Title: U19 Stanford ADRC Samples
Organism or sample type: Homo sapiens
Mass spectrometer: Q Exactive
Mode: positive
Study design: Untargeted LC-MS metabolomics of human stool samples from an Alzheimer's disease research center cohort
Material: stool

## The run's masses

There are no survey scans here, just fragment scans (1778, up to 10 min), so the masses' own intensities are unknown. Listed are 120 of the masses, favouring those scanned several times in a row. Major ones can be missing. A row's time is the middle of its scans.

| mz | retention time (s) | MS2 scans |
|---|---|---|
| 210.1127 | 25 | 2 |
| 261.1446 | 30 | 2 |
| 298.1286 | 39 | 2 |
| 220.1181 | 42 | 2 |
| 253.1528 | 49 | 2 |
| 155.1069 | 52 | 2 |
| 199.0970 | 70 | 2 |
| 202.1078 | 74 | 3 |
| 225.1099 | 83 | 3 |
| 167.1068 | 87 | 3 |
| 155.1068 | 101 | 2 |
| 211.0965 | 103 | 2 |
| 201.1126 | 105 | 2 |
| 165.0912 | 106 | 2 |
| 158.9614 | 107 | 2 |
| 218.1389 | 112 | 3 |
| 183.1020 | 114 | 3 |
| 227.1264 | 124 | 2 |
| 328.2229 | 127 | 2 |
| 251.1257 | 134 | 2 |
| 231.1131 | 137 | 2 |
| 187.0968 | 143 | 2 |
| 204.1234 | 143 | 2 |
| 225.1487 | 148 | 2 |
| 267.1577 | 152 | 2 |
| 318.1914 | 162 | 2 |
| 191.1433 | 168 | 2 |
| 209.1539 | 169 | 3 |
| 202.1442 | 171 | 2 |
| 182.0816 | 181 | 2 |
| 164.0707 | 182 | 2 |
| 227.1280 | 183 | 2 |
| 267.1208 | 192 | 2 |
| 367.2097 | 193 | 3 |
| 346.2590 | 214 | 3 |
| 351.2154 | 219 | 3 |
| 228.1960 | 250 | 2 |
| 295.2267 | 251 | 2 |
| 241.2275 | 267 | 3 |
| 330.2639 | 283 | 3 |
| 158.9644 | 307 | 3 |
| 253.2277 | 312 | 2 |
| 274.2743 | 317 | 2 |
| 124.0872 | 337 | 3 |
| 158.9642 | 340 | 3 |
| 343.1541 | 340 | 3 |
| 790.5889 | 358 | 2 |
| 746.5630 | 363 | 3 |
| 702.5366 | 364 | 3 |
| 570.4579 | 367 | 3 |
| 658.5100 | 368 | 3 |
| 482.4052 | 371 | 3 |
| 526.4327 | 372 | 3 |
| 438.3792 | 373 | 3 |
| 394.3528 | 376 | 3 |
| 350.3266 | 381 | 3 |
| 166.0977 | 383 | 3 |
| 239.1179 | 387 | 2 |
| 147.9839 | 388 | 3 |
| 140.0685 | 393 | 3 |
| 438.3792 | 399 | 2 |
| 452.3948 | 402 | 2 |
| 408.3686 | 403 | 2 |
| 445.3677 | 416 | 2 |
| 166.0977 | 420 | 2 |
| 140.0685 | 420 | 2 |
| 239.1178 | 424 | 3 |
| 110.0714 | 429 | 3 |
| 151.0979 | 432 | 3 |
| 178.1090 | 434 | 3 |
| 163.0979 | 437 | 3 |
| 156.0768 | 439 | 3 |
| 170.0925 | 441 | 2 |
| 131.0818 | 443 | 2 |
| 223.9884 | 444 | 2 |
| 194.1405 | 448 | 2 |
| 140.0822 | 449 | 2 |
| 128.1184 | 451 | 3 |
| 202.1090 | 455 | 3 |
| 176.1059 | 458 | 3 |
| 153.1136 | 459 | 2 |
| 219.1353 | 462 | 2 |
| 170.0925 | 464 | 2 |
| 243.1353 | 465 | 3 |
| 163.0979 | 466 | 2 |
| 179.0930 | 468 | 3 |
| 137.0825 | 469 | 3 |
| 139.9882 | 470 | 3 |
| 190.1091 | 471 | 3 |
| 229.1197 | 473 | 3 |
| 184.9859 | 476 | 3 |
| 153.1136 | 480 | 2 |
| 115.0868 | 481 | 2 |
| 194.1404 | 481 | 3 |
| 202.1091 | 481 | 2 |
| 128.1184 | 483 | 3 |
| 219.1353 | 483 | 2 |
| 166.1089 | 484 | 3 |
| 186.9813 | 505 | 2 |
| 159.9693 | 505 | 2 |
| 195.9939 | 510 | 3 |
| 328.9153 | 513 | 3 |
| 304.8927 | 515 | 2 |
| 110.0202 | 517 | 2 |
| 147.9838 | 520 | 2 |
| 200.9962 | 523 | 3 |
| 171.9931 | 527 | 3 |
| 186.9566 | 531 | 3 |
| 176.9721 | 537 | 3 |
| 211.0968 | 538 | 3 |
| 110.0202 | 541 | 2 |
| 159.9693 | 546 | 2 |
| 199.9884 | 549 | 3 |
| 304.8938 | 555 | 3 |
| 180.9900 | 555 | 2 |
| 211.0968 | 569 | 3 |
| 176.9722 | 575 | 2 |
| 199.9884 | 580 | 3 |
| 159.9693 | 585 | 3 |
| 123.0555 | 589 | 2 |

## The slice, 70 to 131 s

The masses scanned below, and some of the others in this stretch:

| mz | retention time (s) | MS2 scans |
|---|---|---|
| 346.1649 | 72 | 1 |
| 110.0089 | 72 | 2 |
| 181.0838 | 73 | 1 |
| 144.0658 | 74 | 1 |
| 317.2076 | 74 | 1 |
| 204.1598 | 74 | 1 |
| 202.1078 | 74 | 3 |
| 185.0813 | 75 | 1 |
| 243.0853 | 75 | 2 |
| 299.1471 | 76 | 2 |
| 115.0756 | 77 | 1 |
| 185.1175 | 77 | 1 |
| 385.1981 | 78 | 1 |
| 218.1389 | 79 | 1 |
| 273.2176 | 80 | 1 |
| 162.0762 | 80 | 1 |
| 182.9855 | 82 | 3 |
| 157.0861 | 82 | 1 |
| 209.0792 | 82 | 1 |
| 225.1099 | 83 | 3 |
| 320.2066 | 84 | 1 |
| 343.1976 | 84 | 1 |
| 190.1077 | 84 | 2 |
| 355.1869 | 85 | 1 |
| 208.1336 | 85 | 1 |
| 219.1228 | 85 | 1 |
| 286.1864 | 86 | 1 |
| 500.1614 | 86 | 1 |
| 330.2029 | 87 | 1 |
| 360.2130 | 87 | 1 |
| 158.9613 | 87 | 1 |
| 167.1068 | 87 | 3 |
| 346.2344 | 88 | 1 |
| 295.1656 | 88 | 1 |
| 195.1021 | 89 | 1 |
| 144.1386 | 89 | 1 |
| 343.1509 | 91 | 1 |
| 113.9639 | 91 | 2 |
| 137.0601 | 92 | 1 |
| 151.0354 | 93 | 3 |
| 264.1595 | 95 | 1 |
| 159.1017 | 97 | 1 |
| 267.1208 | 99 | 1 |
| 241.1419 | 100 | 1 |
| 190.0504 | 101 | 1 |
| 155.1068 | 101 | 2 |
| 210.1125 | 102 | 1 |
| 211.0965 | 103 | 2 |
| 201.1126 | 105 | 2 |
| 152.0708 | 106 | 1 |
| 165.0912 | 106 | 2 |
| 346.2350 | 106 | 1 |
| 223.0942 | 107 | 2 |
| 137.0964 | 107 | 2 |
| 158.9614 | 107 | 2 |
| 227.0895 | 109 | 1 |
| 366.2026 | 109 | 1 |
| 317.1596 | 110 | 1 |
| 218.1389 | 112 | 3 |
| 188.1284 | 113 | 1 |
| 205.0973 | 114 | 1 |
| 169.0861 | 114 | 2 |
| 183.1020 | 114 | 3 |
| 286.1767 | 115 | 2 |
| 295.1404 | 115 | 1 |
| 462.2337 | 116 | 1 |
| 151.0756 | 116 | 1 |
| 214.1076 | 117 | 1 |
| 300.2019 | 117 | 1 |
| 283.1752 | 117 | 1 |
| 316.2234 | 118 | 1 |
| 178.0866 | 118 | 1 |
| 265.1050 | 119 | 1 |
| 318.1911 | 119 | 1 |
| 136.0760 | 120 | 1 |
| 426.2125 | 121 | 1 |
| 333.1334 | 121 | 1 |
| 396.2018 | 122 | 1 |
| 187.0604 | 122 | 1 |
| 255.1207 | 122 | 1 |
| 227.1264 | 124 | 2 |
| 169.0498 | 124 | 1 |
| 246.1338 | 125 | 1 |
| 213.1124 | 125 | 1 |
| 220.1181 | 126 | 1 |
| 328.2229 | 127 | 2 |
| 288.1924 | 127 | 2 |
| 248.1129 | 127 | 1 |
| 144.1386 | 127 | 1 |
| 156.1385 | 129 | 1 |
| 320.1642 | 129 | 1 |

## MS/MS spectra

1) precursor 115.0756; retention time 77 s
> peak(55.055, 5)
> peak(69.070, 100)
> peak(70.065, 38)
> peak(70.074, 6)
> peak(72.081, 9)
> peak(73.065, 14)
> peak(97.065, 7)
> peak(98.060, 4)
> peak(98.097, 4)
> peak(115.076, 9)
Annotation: Mass differences fit C2H2O to 73.065, CH2O2 to 69.070. Small ions: 97.065 C6H9O+, 73.065 C4H9O+, 70.065 C4H8N+, 69.070 C5H9+, 55.055 C4H7+. No confident formula. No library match.

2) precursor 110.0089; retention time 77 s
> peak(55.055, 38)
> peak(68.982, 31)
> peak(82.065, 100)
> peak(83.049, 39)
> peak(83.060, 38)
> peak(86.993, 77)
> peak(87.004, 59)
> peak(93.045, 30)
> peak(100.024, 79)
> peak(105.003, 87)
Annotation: Likely magnesium adduct ion: MgC3H4NO2+.

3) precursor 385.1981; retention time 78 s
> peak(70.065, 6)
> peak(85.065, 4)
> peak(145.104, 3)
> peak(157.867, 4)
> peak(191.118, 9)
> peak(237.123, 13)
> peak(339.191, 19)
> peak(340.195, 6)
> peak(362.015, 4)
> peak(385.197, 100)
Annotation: Small ions: 85.065 C5H9O+, 70.065 C4H8N+. Candidate ion formulas, none certain: C18H29N2O7+, score 0.36. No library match.

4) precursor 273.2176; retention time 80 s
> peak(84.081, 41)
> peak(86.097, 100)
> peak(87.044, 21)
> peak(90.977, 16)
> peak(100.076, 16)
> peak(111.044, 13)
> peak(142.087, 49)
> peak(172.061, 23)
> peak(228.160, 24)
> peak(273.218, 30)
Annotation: Ion C14H29N2O3+, likely [M+H]+ of C14H28N2O3; structure open.
Peak assignments: 84.081 = C5H10N+ (C9H19NO3 lost) | 86.097 = C5H12N+ (C9H17NO3 lost) | 87.044 = C4H7O2+ (C10H22N2O lost) | 100.076 = C5H10NO+ (C9H19NO2 lost) | 111.044 = C6H7O2+ | 142.087 = C7H12NO2+ (C7H17NO lost) | 228.160 = C12H22NO3+ (C2H7N lost) | 273.218 = C14H29N2O3+ (precursor)
Chance of each structure for C14H28N2O3 [M+H]+: NCCCCCNC(=O)CCCCCCCC(=O)O (in silico), p=20% | none of these, p=80%

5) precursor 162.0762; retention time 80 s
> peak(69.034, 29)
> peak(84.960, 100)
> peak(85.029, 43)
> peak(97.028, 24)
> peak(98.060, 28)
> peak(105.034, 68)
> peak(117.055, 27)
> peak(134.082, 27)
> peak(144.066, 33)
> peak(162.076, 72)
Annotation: The ion is C6H12NO4+.
Peak assignments: 69.034 = C4H5O+ (C2H7NO3 lost) | 85.029 = C4H5O2+ (C2H7NO2 lost) | 97.028 = C5H5O2+ | 98.060 = C5H8NO+ (CH2O2 + H2O lost) | 117.055 = C5H9O3+ (CH3NO lost) | 134.082 = C5H12NO3+ (CO lost) | 144.066 = C6H10NO3+ (H2O lost) | 162.076 = C6H12NO4+ (precursor)

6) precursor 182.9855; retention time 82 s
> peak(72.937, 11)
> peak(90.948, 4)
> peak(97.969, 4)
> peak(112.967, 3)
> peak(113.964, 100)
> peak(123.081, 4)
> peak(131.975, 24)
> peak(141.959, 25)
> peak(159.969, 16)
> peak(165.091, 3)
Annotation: Reads as inorganic or metal-containing ion.

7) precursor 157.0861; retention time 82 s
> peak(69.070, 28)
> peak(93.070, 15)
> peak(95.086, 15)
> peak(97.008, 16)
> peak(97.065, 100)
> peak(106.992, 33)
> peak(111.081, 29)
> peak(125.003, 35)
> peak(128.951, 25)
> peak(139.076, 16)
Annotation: Ion C8H13O3+, likely [M+H]+ of C8H12O3; structure open.
Peak assignments: 69.070 = C5H9+ (C3H4O3 lost) | 93.070 = C7H9+ (CH2O2 + H2O lost) | 95.086 = C7H11+ (CH2O3 lost) | 97.065 = C6H9O+ (C2H4O2 lost) | 111.081 = C7H11O+ (CH2O2 lost) | 139.076 = C8H11O2+ (H2O lost)

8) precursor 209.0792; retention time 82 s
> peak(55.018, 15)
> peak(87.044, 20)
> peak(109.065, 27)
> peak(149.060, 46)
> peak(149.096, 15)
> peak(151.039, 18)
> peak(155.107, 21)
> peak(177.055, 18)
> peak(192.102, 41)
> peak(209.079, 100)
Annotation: Tentative composition C9H14NaO4+. Another ion of the same compound would help confirm this.

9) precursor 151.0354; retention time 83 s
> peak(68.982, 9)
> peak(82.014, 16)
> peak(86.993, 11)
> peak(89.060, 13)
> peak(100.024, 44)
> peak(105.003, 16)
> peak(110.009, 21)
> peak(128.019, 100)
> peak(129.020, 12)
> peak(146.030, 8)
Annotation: Likely magnesium adduct ion: MgC5H7N2O2+.

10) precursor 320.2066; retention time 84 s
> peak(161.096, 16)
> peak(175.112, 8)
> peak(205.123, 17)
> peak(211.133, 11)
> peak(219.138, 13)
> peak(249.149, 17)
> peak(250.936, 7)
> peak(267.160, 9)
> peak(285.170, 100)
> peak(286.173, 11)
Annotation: Ion C15H30NO6+, likely [M+NH4]+ of C15H26O6; structure open.
Peak assignments: 161.096 = C11H13O+ | 175.112 = C12H15O+ | 205.123 = C13H17O2+ | 211.133 = C12H19O3+ | 219.138 = C14H19O2+ | 249.149 = C15H21O3+ | 267.160 = C15H23O4+ (2 H2O + NH3 lost) | 285.170 = C15H25O5+ (H2O + NH3 lost)

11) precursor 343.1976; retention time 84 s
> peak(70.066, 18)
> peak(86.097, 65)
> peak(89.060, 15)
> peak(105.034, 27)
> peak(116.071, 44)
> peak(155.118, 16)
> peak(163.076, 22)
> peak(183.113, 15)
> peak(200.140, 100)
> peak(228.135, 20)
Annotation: Ion C15H27N4O5+, likely [M+H]+ of C15H26N4O5; structure open. Likely class: Carboxylic acids and derivatives.
Peak assignments: 70.066 = C4H8N+ | 86.097 = C5H12N+ | 89.060 = C4H9O2+ | 105.034 = C7H5O+ | 116.071 = C5H10NO2+ | 155.118 = C8H15N2O+ (C7H12N2O4 lost) | 163.076 = C10H11O2+ (C5H16N4O3 lost) | 183.113 = C9H15N2O2+ (C6H12N2O3 lost) | 200.140 = C9H18N3O2+ (C6H9NO3 lost) | 228.135 = C10H18N3O3+ (C5H9NO2 lost)
Chance of each structure for C15H26N4O5 [M+H]+: Asn-Ile-Pro, CCC(C)C(NC(=O)C(N)CC(N)=O)C(=O)N1CCCC1C(=O)O, p=27% | Asn-Leu-Pro, CC(C)CC(NC(=O)C(N)CC(N)=O)C(=O)N1CCCC1C(=O)O, p=9% | none of these, p=64%

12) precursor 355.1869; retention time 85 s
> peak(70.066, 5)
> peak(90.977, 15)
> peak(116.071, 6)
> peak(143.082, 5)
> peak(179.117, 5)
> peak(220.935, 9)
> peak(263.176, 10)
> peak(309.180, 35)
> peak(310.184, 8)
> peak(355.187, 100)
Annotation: Small ions: 143.082 C6H11N2O2+, 116.071 C5H10NO2+, 70.066 C4H8N+. No confident formula. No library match.

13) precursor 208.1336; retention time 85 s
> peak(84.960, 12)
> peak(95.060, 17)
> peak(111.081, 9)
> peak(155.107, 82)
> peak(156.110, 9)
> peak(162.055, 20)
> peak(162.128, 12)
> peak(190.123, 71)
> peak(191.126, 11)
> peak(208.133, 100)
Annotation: Tentative composition C12H18NO2+.
Peak assignments: 111.081 = C7H11O+ (C5H7NO lost) | 155.107 = C9H15O2+ (C3H3N lost) | 162.128 = C11H16N+ (CH2O2 lost) | 190.123 = C12H16NO+ (H2O lost) | 208.133 = C12H18NO2+ (precursor)

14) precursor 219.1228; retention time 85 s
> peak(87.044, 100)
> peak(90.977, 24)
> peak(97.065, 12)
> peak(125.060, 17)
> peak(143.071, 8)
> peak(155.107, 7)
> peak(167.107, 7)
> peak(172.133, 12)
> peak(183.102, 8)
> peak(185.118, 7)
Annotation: Ion C10H19O5+, likely [M+H]+ of C10H18O5; structure open.
Peak assignments: 87.044 = C4H7O2+ (C6H12O3 lost) | 97.065 = C6H9O+ (C4H10O4 lost) | 125.060 = C7H9O2+ | 143.071 = C7H11O3+ (C3H8O2 lost) | 155.107 = C9H15O2+ (CH2O2 + H2O lost) | 183.102 = C10H15O3+ (2 H2O lost)

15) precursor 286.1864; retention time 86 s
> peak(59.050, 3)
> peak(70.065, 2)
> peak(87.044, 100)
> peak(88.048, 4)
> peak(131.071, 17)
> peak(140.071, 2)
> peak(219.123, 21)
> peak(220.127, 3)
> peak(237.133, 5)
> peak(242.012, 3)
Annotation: Ion C11H28NO7+, likely [M+NH4]+ of C11H24O7; structure open.
Peak assignments: 87.044 = C4H7O2+ | 131.071 = C6H11O3+ | 219.123 = C10H19O5+ | 237.133 = C10H21O6+
Chance of each structure for C11H24O7 [M+NH4]+: COC(O)COCCOCCOCCOCCO, p=15% | none of these, p=85%

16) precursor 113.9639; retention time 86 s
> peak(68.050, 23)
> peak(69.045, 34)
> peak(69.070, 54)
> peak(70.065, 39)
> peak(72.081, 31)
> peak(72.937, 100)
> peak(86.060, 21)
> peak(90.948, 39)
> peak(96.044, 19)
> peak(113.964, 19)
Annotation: Likely iron adduct ion: FeC2H4NO+.

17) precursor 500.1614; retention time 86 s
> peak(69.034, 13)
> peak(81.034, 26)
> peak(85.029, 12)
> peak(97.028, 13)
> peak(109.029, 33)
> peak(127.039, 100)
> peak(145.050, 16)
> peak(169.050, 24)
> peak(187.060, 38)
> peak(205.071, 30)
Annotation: Tentative composition C18H30NO15+.
Peak assignments: 69.034 = C4H5O+ | 81.034 = C5H5O+ | 85.029 = C4H5O2+ | 97.028 = C5H5O2+ | 109.029 = C6H5O2+ | 127.039 = C6H7O3+ | 145.050 = C6H9O4+ | 169.050 = C8H9O4+ | 187.060 = C8H11O5+ | 205.071 = C8H13O6+

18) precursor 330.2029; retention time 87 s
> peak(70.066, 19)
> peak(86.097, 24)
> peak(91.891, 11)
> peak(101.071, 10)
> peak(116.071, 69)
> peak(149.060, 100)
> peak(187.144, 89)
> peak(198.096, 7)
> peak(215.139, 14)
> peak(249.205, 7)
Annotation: Ion C15H28N3O5+, likely [M+H]+ of C15H27N3O5; structure open. Likely class: Carboxylic acids and derivatives.
Peak assignments: 70.066 = C4H8N+ | 86.097 = C5H12N+ | 101.071 = C4H9N2O+ | 116.071 = C5H10NO2+ | 149.060 = C9H9O2+ | 187.144 = C9H19N2O2+ (C6H9NO3 lost) | 215.139 = C10H19N2O3+ (C5H9NO2 lost)
Chance of each structure for C15H27N3O5 [M+H]+: Thr-Ile-Pro, CCC(C)C(NC(=O)C(N)C(C)O)C(=O)N1CCCC1C(=O)O, p=8% | Thr-Leu-Pro, CC(C)CC(NC(=O)C(N)C(C)O)C(=O)N1CCCC1C(=O)O, p=4% | none of these, p=88%

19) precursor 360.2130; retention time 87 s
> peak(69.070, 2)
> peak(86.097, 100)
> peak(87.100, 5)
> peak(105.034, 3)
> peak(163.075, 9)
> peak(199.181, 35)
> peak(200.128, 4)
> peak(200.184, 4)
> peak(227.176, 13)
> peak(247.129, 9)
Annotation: Ion C16H30N3O6+, likely [M+H]+ of C16H29N3O6; structure open.
Peak assignments: 86.097 = C5H12N+ | 163.075 = C10H11O2+ | 199.181 = C11H23N2O+ (C5H7NO5 lost) | 200.128 = C10H18NO3+ (C6H12N2O3 lost) | 227.176 = C12H23N2O2+ (C4H7NO4 lost) | 247.129 = C10H19N2O5+ (C6H11NO lost)
Chance of each structure for C16H29N3O6 [M+H]+: Ile-Ile-Asp, CCC(C)C(N)C(=O)NC(C(=O)NC(CC(=O)O)C(=O)O)C(C)CC, p=11% | Ile-Leu-Asp, CCC(C)C(N)C(=O)NC(CC(C)C)C(=O)NC(CC(=O)O)C(=O)O, p=9% | Leu-Ile-Asp, CCC(C)C(NC(=O)C(N)CC(C)C)C(=O)NC(CC(=O)O)C(=O)O, p=8% | Leu-Leu-Asp, CC(C)CC(N)C(=O)NC(CC(C)C)C(=O)NC(CC(=O)O)C(=O)O, p=6% | none of these, p=66%

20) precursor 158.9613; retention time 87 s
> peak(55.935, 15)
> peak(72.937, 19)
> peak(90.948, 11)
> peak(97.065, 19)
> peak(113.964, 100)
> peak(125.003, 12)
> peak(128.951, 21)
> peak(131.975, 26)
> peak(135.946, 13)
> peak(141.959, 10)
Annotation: Reads as salt cluster ion.

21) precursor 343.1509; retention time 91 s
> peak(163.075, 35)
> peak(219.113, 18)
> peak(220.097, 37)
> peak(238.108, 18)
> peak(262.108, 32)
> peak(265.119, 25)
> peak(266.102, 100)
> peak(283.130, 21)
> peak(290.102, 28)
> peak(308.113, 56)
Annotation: The ion is C15H23N2O7+.
Peak assignments: 163.075 = C10H11O2+ (C5H12N2O5 lost) | 219.113 = C12H15N2O2+ (C3H8O5 lost) | 220.097 = C12H14NO3+ (C3H9NO4 lost) | 238.108 = C12H16NO4+ (C3H7NO3 lost) | 262.108 = C14H16NO4+ | 265.119 = C13H17N2O4+ (C2H6O3 lost) | 266.102 = C13H16NO5+ (C2H7NO2 lost) | 283.130 = C13H19N2O5+ (C2H4O2 lost) | 290.102 = C15H16NO5+ (2 H2O + NH3 lost) | 308.113 = C15H18NO6+ (H2O + NH3 lost)

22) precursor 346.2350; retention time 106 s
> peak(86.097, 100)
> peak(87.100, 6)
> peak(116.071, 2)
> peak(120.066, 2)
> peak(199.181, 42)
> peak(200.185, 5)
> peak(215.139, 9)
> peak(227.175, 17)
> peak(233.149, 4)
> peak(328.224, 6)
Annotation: Ion C16H32N3O5+, likely [M+H]+ of C16H31N3O5; structure open. Likely class: Polypeptides.
Peak assignments: 86.097 = C5H12N+ | 199.181 = C11H23N2O+ (C5H9NO4 lost) | 215.139 = C10H19N2O3+ (C6H13NO2 lost) | 227.175 = C12H23N2O2+ (C4H9NO3 lost) | 328.224 = C16H30N3O4+ (H2O lost)

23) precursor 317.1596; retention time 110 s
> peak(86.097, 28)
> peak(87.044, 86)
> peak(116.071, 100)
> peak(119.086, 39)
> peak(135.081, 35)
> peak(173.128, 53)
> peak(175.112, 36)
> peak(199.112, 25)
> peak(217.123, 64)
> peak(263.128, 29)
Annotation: Mass differences fit 3 H2O to 263.128. Small ions: 135.081 C9H11O+, 119.086 C9H11+, 116.071 C5H10NO2+, 87.044 C4H7O2+, 86.097 C5H12N+. No confident formula. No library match.

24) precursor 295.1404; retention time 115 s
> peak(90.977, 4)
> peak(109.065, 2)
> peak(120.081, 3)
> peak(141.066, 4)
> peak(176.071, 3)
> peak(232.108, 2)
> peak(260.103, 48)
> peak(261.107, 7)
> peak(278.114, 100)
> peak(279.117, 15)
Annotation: Ion C13H19N4O4+, likely [M+NH4]+ of C13H15N3O4; structure open.
Peak assignments: 141.066 = C6H9N2O2+ (C7H10N2O2 lost) | 260.103 = C13H14N3O3+ (H2O + NH3 lost) | 278.114 = C13H16N3O4+ (NH3 lost)

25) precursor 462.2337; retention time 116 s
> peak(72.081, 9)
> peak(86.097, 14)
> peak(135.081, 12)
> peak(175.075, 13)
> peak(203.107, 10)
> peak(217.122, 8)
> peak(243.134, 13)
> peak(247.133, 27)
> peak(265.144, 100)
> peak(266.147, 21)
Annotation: Ion C21H36NO10+, likely [M+NH4]+ of C21H32O10; structure open. Likely class: Prenol lipids.
Peak assignments: 135.081 = C9H11O+ | 175.075 = C11H11O2+ | 203.107 = C13H15O2+ | 217.122 = C14H17O2+ | 247.133 = C15H19O3+ | 265.144 = C15H21O4+ (C6H15NO6 lost)
Chance of each structure for C21H32O10 [M+NH4]+: dihydrophaseic acid 4-O-glucoside, CC(C=CC1(O)C2(C)COC1(C)CC(OC1OC(CO)C(O)C(O)C1O)C2)=CC(=O)O, p=42% | CC1C2(OC3OC(CO)C(O)C(O)C3O)CC34CC(=O)OC3(CC(O)C4C)C1(C)CO2, p=11% | none of these, p=47%

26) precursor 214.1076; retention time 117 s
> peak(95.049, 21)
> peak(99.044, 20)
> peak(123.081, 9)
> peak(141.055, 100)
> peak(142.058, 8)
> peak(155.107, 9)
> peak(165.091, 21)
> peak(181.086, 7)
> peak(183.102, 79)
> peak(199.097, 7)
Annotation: The ion is C10H16NO4+.
Peak assignments: 95.049 = C6H7O+ (C4H9NO3 lost) | 99.044 = C5H7O2+ (C5H9NO2 lost) | 123.081 = C8H11O+ (C2H5NO3 lost) | 141.055 = C7H9O3+ (C3H7NO lost) | 155.107 = C9H15O2+ (CHNO2 lost)

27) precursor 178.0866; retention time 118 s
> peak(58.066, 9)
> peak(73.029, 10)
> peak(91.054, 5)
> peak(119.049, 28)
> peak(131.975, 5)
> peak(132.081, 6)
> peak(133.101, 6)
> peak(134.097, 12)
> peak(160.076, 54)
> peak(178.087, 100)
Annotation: The ion is C10H12NO2+.
Peak assignments: 58.066 = C3H8N+ (C7H4O2 lost) | 73.029 = C3H5O2+ (C7H7N lost) | 91.054 = C7H7+ (C3H5NO2 lost) | 119.049 = C8H7O+ (C2H5NO lost) | 132.081 = C9H10N+ (CH2O2 lost) | 134.097 = C9H12N+ (CO2 lost) | 160.076 = C10H10NO+ (H2O lost) | 178.087 = C10H12NO2+ (precursor)

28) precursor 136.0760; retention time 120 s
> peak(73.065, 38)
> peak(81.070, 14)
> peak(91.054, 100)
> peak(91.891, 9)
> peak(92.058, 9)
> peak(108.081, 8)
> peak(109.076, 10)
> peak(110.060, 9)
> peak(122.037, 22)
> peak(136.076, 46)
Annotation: Tentative composition C8H10NO+.
Peak assignments: 81.070 = C6H9+ (C2HNO lost) | 91.054 = C7H7+ (CH3NO lost) | 108.081 = C7H10N+ (CO lost) | 110.060 = C6H8NO+ (C2H2 lost) | 136.076 = C8H10NO+ (precursor)

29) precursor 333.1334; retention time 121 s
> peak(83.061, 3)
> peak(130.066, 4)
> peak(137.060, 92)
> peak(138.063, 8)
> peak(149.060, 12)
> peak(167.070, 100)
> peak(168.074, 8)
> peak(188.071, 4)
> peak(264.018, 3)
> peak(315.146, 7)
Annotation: The ion is C18H21O6+.
Peak assignments: 137.060 = C8H9O2+ (C10H12O4 lost) | 149.060 = C9H9O2+ (C9H12O4 lost) | 167.070 = C9H11O3+ (C9H10O3 lost)

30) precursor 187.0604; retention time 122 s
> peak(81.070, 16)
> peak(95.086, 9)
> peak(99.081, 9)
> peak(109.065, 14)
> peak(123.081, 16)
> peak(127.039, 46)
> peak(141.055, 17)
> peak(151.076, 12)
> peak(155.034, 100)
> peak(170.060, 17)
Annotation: Ion C8H11O5+, likely [M+H]+ of C8H10O5; structure open.
Peak assignments: 81.070 = C6H9+ (C2H2O5 lost) | 99.081 = C6H11O+ (C2O4 lost) | 109.065 = C7H9O+ (CH2O4 lost) | 127.039 = C6H7O3+ (C2H4O2 lost) | 141.055 = C7H9O3+ (CH2O2 lost) | 155.034 = C7H7O4+ (CH4O lost)
Chance of each structure for C8H10O5 [M+H]+: methyl 2-(3-methoxy-5-oxo-2H-furan-2-yl)acetate, COC(=O)CC1OC(=O)C=C1OC, p=14% | methyl 4-methoxy-2-methyl-5-oxo-2H-furan-3-carboxylate, COC(=O)C1=C(OC)C(=O)OC1C, p=3% | none of these, p=83%

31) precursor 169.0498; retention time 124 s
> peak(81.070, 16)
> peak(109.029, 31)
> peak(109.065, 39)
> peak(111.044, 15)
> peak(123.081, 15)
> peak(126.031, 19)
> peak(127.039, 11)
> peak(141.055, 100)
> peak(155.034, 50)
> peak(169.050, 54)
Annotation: Appears at about the same time as scan 30, and together they fit one molecule, C8H10O5, as [M+H]+ there and [M+H-H2O]+ here. The ion is then C8H9O4+.
Peak assignments: 81.070 = C6H9+ (C2O4 lost) | 109.029 = C6H5O2+ (C2H4O2 lost) | 111.044 = C6H7O2+ (C2H2O2 lost) | 126.031 = C6H6O3+• | 127.039 = C6H7O3+ (C2H2O lost) | 141.055 = C7H9O3+ (CO lost) | 155.034 = C7H7O4+ (CH2 lost) | 169.050 = C8H9O4+ (precursor)
Chance of each structure for C8H8O4 [M+H]+: 2,6-Dimethoxyquinone, COC1=CC(=O)C=C(OC)C1=O, p=25% | 2,5-Dimethoxy-1,4-benzoquinone, COC1=CC(=O)C(OC)=CC1=O, p=19% | 2,3-Dimethoxy-1,4-benzoquinone, COC1=C(OC)C(=O)C=CC1=O, p=7% | 4,5-dimethoxycyclohexa-3,5-diene-1,2-dione, COC1=CC(=O)C(=O)C=C1OC, p=4% | 3,5-dimethoxycyclohexa-3,5-diene-1,2-dione, COC1=CC(=O)C(=O)C(OC)=C1, p=3% | none of these, p=42%

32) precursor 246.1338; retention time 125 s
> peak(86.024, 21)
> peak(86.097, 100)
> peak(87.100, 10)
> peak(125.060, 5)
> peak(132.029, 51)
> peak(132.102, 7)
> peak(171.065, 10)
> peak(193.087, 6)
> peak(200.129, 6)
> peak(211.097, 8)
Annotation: Ion C11H20NO5+, likely [M+H]+ of C11H19NO5; structure open. Likely class: Carboxylic acids and derivatives. A better scan would help confirm this.
Peak assignments: 86.024 = C3H4NO2+ (C8H16O3 lost) | 86.097 = C5H12N+ (C6H8O5 lost) | 125.060 = C7H9O2+ (C4H11NO3 lost) | 132.029 = C4H6NO4+ (C7H14O lost) | 132.102 = C6H14NO2+ (C5H6O3 lost) | 171.065 = C8H11O4+ (C3H9NO lost) | 193.087 = C11H13O3+ (2 H2O + NH3 lost) | 200.129 = C10H18NO3+ (CH2O2 lost) | 211.097 = C11H15O4+ (H2O + NH3 lost)
Chance of each structure for C11H19NO5 [M+H]+: CCCCCC(=O)CC(NCC(=O)O)C(=O)O (in silico), p=18% | none of these, p=82%

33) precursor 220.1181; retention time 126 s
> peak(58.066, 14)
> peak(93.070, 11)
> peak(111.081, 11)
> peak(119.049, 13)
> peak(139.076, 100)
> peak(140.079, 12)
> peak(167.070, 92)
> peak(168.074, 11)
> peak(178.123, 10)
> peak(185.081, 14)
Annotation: Ion C9H18NO5+, likely [M+NH4]+ of C9H14O5; structure open.
Peak assignments: 93.070 = C7H9+ | 111.081 = C7H11O+ (C2H7NO4 lost) | 119.049 = C8H7O+ | 139.076 = C8H11O2+ | 167.070 = C9H11O3+ (2 H2O + NH3 lost) | 185.081 = C9H13O4+ (H2O + NH3 lost)
Chance of each structure for C9H14O5 [M+NH4]+: 4-oxononanedioic acid, O=C(O)CCCCC(=O)CCC(=O)O, p=10% | 5-oxononanedioic acid, O=C(O)CCCC(=O)CCCC(=O)O, p=5% | none of these, p=85%

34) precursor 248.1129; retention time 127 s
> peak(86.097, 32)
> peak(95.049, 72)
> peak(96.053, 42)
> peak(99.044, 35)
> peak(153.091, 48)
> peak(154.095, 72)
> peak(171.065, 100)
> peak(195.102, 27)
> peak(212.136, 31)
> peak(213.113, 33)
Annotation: The ion is C10H18NO6+.
Peak assignments: 95.049 = C6H7O+ (C4H11NO5 lost) | 99.044 = C5H7O2+ (C5H11NO4 lost) | 153.091 = C9H13O2+ (CH5NO4 lost) | 171.065 = C8H11O4+ (C2H7NO2 lost)

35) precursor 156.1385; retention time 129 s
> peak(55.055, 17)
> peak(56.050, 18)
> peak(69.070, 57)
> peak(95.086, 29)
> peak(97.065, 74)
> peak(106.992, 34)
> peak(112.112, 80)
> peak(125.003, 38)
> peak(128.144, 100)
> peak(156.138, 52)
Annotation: The ion is C9H18NO+.
Peak assignments: 55.055 = C4H7+ (C5H11NO lost) | 56.050 = C3H6N+ (C6H12O lost) | 69.070 = C5H9+ (C4H9NO lost) | 95.086 = C7H11+ (C2H7NO lost) | 97.065 = C6H9O+ (C3H9N lost) | 112.112 = C7H14N+ (C2H4O lost) | 128.144 = C8H18N+ (CO lost) | 156.138 = C9H18NO+ (precursor)

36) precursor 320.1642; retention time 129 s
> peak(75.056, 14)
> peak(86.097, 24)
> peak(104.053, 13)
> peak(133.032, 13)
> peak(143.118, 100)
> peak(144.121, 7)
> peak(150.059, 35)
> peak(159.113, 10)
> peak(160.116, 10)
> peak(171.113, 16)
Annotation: Ion C13H26N3O4S+, likely [M+H]+ of C13H25N3O4S; structure open.
Peak assignments: 75.056 = C2H7N2O+ | 86.097 = C5H12N+ | 104.053 = C4H10NS+ | 133.032 = C5H9O2S+ (C8H17N3O2 lost) | 143.118 = C7H15N2O+ (C6H11NO3S lost) | 150.059 = C5H12NO2S+ (C8H14N2O2 lost) | 159.113 = C7H15N2O2+ (C6H11NO2S lost) | 160.116 = C8H18NS+ (C5H8N2O4 lost) | 171.113 = C8H15N2O2+ (C5H11NO2S lost)
Chance of each structure for C13H25N3O4S [M+H]+: Gly-Ile-Met, CCC(C)C(NC(=O)CN)C(=O)NC(CCSC)C(=O)O, p=17% | none of these, p=83%

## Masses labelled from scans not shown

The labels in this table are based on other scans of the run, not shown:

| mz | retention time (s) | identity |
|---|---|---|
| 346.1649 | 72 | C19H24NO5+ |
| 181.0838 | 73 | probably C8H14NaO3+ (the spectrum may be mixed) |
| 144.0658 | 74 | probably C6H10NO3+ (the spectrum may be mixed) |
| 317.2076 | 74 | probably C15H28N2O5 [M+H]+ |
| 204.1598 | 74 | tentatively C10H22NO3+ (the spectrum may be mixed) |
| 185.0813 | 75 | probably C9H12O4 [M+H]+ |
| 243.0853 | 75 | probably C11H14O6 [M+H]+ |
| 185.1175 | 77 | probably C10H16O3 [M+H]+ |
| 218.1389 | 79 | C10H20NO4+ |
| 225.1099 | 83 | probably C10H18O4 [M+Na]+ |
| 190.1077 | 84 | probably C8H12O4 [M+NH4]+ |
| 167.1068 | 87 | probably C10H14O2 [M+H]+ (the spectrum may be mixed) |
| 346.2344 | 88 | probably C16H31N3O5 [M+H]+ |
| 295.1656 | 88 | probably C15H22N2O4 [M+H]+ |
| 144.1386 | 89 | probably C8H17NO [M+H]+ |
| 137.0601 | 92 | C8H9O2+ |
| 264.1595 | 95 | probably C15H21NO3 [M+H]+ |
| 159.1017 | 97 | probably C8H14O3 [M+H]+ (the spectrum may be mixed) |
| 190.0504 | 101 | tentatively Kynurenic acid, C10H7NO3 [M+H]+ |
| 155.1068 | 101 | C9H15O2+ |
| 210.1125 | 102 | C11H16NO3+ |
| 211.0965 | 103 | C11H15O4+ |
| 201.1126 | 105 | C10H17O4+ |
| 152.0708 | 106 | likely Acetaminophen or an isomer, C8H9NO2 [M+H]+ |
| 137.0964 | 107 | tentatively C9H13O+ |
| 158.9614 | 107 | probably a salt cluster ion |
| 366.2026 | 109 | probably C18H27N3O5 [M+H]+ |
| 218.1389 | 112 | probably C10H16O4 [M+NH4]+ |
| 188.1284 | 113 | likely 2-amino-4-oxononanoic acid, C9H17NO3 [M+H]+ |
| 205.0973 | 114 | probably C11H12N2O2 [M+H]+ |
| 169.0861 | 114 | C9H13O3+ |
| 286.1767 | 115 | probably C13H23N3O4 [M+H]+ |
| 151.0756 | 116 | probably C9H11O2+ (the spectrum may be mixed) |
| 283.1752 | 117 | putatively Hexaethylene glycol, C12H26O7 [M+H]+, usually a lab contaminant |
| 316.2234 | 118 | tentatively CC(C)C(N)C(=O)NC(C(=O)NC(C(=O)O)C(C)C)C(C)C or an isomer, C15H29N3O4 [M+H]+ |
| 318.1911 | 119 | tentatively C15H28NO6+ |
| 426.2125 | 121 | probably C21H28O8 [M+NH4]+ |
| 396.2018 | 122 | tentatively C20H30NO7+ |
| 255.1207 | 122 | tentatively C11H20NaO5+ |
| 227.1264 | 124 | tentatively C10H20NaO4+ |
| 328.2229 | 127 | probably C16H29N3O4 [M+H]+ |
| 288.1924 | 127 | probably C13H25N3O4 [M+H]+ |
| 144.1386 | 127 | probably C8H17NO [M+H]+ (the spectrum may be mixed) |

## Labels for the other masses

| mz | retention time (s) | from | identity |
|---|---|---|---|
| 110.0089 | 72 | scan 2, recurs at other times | probably a magnesium adduct ion (perhaps background, or a peak's tail) |
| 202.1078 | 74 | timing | probably [M+NH4]+ of the molecule that gives 185.0813 (C9H12O4) |
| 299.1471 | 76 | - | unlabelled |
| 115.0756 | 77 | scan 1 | unlabelled |
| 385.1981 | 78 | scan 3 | unlabelled |
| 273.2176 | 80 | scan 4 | probably C14H28N2O3 [M+H]+ |
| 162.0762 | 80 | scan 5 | C6H12NO4+ |
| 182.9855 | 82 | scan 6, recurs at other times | probably an inorganic or metal-containing ion (perhaps background, or a peak's tail) |
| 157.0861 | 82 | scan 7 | probably C8H12O3 [M+H]+ |
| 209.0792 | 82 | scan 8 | tentatively C9H14NaO4+ |
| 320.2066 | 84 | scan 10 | probably C15H26O6 [M+NH4]+ |
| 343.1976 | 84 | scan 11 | probably C15H26N4O5 [M+H]+ |
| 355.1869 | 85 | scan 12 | unlabelled |
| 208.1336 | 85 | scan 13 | tentatively C12H18NO2+ |
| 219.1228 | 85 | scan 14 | probably C10H18O5 [M+H]+ |
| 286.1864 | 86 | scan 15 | probably C11H24O7 [M+NH4]+ |
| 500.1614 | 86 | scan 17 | tentatively C18H30NO15+ |
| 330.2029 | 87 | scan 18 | probably C15H27N3O5 [M+H]+ |
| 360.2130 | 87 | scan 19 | probably C16H29N3O6 [M+H]+ |
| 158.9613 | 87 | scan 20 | probably a salt cluster ion |
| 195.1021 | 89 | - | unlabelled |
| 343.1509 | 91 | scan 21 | C15H23N2O7+ |
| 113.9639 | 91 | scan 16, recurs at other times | probably an iron adduct ion (perhaps background, or a peak's tail) |
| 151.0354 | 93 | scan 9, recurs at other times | probably a magnesium adduct ion (perhaps background, or a peak's tail) |
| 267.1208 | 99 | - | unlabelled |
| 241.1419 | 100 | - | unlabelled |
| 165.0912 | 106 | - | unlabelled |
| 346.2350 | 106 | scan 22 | probably C16H31N3O5 [M+H]+ |
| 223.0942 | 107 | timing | probably [M+Na]+ of the molecule that gives 218.1389 (C10H16O4) |
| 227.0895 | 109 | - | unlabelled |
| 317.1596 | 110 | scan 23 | unlabelled |
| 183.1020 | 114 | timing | probably [M+H-H2O]+ of the molecule that gives 218.1389 (C10H16O4) |
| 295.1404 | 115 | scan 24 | probably C13H15N3O4 [M+NH4]+ |
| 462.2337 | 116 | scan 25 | probably C21H32O10 [M+NH4]+ |
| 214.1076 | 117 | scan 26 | C10H16NO4+ |
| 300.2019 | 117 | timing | probably [M+NH4]+ of the molecule that gives 283.1752 (putatively Hexaethylene glycol), usually a lab contaminant |
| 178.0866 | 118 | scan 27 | C10H12NO2+ |
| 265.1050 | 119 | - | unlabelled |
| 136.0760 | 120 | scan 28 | tentatively C8H10NO+ |
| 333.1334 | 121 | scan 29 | C18H21O6+ |
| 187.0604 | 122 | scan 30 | probably C8H10O5 [M+H]+ |
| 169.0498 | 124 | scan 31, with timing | probably [M+H-H2O]+ of the molecule that gives 187.0604 (C8H10O5) |
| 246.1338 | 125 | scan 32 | probably C11H19NO5 [M+H]+ |
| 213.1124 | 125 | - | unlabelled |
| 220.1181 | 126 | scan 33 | probably C9H14O5 [M+NH4]+ |
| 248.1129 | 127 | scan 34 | C10H18NO6+ |
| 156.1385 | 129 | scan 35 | C9H18NO+ |
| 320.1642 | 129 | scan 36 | probably C13H25N3O4S [M+H]+ |

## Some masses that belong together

- At 75 s, 2 masses probably come from one molecule, C9H12O4: 185.0813 [M+H]+ and 202.1078 [M+NH4]+.
- At 112 s, 3 masses probably come from one molecule, C10H16O4: 218.1389 [M+NH4]+, 223.0942 [M+Na]+ and 183.1020 [M+H-H2O]+.
- At 117 s, 2 masses probably come from one molecule, putatively Hexaethylene glycol (C12H26O7), usually a lab contaminant: 283.1752 [M+H]+ and 300.2019 [M+NH4]+.
- At 122 s, 2 masses probably come from one molecule, C8H10O5: 187.0604 [M+H]+ and 169.0498 [M+H-H2O]+.